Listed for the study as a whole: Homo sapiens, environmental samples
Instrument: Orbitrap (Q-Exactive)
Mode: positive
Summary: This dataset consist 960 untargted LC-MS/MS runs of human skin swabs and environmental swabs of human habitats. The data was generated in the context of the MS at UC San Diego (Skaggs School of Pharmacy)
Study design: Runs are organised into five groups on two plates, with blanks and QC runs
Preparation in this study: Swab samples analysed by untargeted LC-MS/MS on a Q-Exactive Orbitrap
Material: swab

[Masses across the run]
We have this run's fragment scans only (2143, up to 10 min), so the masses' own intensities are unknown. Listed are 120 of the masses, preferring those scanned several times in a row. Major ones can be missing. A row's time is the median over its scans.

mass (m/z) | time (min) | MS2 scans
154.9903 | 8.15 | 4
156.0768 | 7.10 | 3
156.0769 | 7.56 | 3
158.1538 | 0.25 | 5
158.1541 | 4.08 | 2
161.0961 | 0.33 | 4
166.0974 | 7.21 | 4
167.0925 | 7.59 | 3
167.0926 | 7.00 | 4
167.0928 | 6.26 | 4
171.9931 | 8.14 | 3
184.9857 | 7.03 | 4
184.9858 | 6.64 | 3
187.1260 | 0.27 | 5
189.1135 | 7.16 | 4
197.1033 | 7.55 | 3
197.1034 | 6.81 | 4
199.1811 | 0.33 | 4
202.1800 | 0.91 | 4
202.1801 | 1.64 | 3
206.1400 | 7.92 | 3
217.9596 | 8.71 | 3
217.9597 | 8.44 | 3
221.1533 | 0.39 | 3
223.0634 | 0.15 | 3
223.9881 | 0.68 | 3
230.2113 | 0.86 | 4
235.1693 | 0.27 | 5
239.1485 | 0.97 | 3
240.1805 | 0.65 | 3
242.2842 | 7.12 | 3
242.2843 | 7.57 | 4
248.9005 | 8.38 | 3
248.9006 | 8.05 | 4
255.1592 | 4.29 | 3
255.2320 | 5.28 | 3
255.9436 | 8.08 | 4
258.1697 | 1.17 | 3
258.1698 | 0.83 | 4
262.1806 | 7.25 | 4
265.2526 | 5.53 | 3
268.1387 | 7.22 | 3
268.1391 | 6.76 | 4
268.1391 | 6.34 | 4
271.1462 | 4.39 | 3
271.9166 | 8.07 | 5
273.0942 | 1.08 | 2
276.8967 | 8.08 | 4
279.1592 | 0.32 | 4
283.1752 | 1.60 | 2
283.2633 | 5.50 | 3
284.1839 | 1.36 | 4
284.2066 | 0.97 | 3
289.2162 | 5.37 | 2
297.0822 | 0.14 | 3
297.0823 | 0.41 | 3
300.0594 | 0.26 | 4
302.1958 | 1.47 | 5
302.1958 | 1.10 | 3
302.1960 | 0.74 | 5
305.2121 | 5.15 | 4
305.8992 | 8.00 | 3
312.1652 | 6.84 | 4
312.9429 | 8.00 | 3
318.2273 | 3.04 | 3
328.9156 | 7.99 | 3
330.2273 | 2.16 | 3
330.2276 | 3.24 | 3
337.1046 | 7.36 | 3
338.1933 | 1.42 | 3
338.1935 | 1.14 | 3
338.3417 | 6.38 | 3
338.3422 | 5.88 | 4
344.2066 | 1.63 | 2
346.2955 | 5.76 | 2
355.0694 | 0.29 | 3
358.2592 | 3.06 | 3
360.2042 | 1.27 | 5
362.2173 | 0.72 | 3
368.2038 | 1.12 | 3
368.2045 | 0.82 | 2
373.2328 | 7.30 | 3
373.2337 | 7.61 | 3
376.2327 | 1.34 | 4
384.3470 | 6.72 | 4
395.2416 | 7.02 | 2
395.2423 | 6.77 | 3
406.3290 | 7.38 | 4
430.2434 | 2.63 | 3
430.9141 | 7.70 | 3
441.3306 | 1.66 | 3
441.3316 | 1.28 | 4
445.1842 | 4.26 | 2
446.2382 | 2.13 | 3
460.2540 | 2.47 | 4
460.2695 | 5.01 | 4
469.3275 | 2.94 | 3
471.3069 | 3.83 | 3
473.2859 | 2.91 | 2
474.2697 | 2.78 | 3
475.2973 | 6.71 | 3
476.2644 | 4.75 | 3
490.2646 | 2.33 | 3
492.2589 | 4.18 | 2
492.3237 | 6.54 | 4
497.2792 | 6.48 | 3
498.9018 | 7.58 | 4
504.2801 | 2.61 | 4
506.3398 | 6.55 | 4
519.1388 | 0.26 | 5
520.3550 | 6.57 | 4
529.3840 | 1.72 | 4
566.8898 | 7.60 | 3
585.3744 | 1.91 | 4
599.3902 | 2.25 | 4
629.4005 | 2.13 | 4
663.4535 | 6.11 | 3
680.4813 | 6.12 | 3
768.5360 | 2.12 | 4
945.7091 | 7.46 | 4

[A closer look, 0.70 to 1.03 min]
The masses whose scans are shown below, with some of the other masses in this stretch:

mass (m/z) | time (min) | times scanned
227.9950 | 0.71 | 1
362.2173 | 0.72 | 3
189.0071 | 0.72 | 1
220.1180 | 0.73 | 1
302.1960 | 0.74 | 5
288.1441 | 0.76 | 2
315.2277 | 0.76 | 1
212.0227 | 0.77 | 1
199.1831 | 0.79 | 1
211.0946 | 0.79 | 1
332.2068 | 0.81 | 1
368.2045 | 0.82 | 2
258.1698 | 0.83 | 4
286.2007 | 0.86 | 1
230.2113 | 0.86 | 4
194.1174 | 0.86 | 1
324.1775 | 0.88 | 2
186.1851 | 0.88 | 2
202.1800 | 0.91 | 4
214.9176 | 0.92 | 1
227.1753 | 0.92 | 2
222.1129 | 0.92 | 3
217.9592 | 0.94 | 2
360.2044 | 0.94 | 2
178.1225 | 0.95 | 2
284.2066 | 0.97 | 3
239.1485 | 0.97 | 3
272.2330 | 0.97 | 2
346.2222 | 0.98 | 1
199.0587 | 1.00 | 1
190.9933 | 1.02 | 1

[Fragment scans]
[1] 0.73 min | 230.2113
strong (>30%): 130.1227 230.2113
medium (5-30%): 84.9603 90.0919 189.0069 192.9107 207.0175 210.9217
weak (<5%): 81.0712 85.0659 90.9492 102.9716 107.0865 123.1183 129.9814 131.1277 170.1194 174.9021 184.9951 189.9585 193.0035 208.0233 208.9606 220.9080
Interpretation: C13H28NO2+; most likely C13H27NO2 as [M+H]+. No structure assigned.

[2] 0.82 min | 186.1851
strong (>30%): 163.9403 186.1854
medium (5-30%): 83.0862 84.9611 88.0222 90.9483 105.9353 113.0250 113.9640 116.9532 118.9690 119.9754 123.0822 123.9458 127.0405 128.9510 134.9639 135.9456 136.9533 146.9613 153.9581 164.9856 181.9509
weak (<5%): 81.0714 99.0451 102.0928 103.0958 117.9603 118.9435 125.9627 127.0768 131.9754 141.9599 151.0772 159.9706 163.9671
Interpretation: Likely inorganic or metal-containing ion.

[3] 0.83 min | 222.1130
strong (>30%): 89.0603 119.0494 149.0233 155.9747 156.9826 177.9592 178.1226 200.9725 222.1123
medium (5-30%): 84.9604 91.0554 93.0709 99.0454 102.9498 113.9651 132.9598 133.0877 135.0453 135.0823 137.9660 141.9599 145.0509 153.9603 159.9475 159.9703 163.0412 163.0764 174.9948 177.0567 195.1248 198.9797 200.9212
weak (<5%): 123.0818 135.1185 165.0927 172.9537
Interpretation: Tentative composition C12H16NO3+. This scan alone may not settle the call. Some main peaks are unassigned, so the spectrum may be mixed.

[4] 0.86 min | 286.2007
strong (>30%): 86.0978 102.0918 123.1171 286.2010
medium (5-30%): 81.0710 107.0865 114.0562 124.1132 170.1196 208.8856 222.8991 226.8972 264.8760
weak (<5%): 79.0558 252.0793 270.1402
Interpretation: Tentative composition C15H28NO4+.
Annotated peaks: 286.2010: C15H28NO4+ (precursor) | 124.1132: C8H14N+ | 114.0562: C5H8NO2+ | 107.0865: C8H11+ | 102.0918: C5H12NO+ | 81.0710: C6H9+

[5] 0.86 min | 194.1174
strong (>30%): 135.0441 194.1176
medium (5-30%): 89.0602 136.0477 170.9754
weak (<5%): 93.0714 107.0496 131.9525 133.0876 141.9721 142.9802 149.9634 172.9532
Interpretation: Ion formula C11H16NO2+; adduct and structure open.
Annotated peaks: 194.1176: C11H16NO2+ (precursor) | 135.0441: C8H7O2+ (C3H9N lost) | 107.0496: C7H7O+ (C4H9NO lost)

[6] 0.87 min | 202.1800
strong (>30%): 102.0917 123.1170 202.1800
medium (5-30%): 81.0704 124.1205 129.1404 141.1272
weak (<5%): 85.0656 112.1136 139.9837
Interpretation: Ion formula C11H24NO2+; adduct and structure open.
Annotated peaks: 202.1800: C11H24NO2+ (precursor) | 141.1272: C9H17O+ (C2H7NO lost) | 102.0917: C5H12NO+ | 85.0656: C5H9O+ | 81.0704: C6H9+
Possible structures for C11H23NO2 [M+H]+ (probability): 0.32 4-Hydroxy-1-(2-hydroxyethyl)-2,2,6,6-tetramethylpiperidine, CC1(C)CC(O)CC(C)(C)N1CCO | 0.68 something else

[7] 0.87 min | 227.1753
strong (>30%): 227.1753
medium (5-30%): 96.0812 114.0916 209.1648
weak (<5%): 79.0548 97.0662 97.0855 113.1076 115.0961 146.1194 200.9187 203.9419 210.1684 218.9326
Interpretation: Ion formula C12H23N2O2+; adduct and structure open.
Annotated peaks: 227.1753: C12H23N2O2+ (precursor) | 209.1648: C12H21N2O+ (H2O lost) | 114.0916: C6H12NO+ | 113.1076: C6H13N2+ | 96.0812: C6H10N+ | 79.0548: C6H7+

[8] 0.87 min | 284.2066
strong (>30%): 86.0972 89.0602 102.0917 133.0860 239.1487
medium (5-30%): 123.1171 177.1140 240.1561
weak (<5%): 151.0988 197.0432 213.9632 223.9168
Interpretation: Ion formula C12H30NO6+; adduct and structure open.
Annotated peaks: 239.1487: C10H23O6+ (C2H7N lost) | 133.0860: C6H13O3+ | 89.0602: C4H9O2+

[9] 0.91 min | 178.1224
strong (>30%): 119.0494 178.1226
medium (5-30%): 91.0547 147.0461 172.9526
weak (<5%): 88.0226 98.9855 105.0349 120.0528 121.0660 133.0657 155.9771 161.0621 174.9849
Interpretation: Ion formula C11H16NO+; adduct and structure open.
Annotated peaks: 178.1226: C11H16NO+ (precursor) | 121.0660: C8H9O+ (C3H7N lost) | 119.0494: C8H7O+ (C3H9N lost) | 91.0547: C7H7+ (C4H9NO lost)

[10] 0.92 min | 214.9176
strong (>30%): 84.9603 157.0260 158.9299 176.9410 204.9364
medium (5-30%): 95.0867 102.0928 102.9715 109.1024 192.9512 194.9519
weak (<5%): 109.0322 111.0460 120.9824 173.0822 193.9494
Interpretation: Likely inorganic or metal-containing ion.

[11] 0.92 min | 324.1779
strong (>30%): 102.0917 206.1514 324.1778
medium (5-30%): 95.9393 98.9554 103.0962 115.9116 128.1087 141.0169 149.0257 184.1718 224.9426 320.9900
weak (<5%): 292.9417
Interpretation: [M+Na]+ of C15H27NO5; best candidate, uncertain: CC1(C)CC(OC(=O)CCC(=O)O)CC(C)(C)N1CCO. Another ion of the same compound would help confirm this.
Annotated peaks: 324.1778: C15H27NNaO5+ (precursor) | 206.1514: C11H21NNaO+ | 141.0169: C4H6NaO4+ | 102.0917: C5H12NO+

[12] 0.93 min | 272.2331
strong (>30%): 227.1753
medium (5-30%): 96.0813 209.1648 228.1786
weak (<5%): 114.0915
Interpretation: Precursor loses C2H7N to 227.1753. Fragments with one fitting formula: 96.0813 C6H10N+. Formula candidates: C14H30N3O2+ 0.45. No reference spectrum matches.

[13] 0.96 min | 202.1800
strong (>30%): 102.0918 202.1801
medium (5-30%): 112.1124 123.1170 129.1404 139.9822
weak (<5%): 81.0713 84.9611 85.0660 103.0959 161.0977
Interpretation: Ion formula C11H24NO2+; adduct and structure open.
Annotated peaks: 202.1801: C11H24NO2+ (precursor) | 112.1124: C7H14N+ (C4H10O2 lost) | 102.0918: C5H12NO+
Possible structures for C11H23NO2 [M+H]+ (probability): 0.33 4-Hydroxy-1-(2-hydroxyethyl)-2,2,6,6-tetramethylpiperidine, CC1(C)CC(O)CC(C)(C)N1CCO | 0.67 something else

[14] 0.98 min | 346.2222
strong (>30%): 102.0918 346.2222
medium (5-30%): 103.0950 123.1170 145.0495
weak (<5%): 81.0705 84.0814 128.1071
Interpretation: C17H32NO6+; most likely C17H31NO6 as [M+H]+. No structure assigned.
Annotated peaks: 346.2222: C17H32NO6+ (precursor) | 145.0495: C6H9O4+ | 128.1071: C7H14NO+ | 102.0918: C5H12NO+ | 81.0705: C6H9+
Possible structures for C17H31NO6 [M+H]+ (probability): 0.16 CC1(C)CC(OC(=O)CCC(=O)OCCO)CC(C)(C)N1CCO (in silico) | 0.05 CC1(C)CC(OCCOC(=O)CCC(=O)O)CC(C)(C)N1CCO (in silico) | 0.79 something else

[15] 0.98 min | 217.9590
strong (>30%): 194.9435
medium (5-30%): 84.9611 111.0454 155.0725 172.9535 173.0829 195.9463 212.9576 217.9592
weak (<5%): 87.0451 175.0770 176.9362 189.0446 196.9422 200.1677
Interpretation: Likely inorganic or metal-containing ion.

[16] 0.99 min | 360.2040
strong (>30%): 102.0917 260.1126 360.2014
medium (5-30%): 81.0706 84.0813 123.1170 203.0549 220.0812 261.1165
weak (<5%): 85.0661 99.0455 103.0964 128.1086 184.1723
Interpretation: Fragments with one fitting formula: 102.0917 C5H12NO+, 84.0813 C5H10N+, 81.0706 C6H9+. Formula: undetermined. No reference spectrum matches.

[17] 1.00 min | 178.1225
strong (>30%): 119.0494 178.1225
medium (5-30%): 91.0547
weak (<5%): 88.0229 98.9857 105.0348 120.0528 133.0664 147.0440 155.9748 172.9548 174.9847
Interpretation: Ion formula C11H16NO+; adduct and structure open.
Annotated peaks: 178.1225: C11H16NO+ (precursor) | 119.0494: C8H7O+ (C3H9N lost) | 105.0348: C7H5O+ (C4H11N lost) | 91.0547: C7H7+ (C4H9NO lost)

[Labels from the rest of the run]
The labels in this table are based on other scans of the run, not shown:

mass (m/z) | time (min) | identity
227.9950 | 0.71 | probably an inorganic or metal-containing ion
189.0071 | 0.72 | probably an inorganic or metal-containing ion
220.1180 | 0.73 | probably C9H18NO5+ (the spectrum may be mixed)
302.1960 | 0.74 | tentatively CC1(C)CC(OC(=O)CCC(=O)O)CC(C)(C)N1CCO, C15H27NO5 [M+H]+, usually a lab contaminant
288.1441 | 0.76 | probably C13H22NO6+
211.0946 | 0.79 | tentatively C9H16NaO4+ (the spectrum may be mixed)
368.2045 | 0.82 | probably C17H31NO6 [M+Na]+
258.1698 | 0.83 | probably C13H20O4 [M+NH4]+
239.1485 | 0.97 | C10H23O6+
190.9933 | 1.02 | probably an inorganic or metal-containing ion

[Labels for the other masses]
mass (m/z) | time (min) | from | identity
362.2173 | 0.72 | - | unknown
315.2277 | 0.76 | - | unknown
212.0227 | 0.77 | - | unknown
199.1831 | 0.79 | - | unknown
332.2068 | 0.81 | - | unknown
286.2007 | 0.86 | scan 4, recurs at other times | tentatively C15H28NO4+ (perhaps background, or a peak's tail)
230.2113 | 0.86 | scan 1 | probably C13H27NO2 [M+H]+
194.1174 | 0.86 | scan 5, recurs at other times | C11H16NO2+ (perhaps background, or a peak's tail)
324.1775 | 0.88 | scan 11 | tentatively CC1(C)CC(OC(=O)CCC(=O)O)CC(C)(C)N1CCO, C15H27NO5 [M+Na]+, usually a lab contaminant
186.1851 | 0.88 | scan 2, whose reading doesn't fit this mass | unknown
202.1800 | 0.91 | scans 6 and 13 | C11H24NO2+
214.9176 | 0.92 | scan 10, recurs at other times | probably an inorganic or metal-containing ion (perhaps background, or a peak's tail)
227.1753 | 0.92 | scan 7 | C12H23N2O2+
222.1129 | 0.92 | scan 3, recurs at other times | tentatively C12H16NO3+ (the spectrum may be mixed) (perhaps background, or a peak's tail)
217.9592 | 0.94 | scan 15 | probably an inorganic or metal-containing ion
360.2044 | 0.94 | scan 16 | unknown
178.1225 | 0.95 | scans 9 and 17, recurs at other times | C11H16NO+ (perhaps background, or a peak's tail)
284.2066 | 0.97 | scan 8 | C12H30NO6+
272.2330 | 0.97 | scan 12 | unknown
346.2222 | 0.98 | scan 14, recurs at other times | probably C17H31NO6 [M+H]+ (perhaps background, or a peak's tail)
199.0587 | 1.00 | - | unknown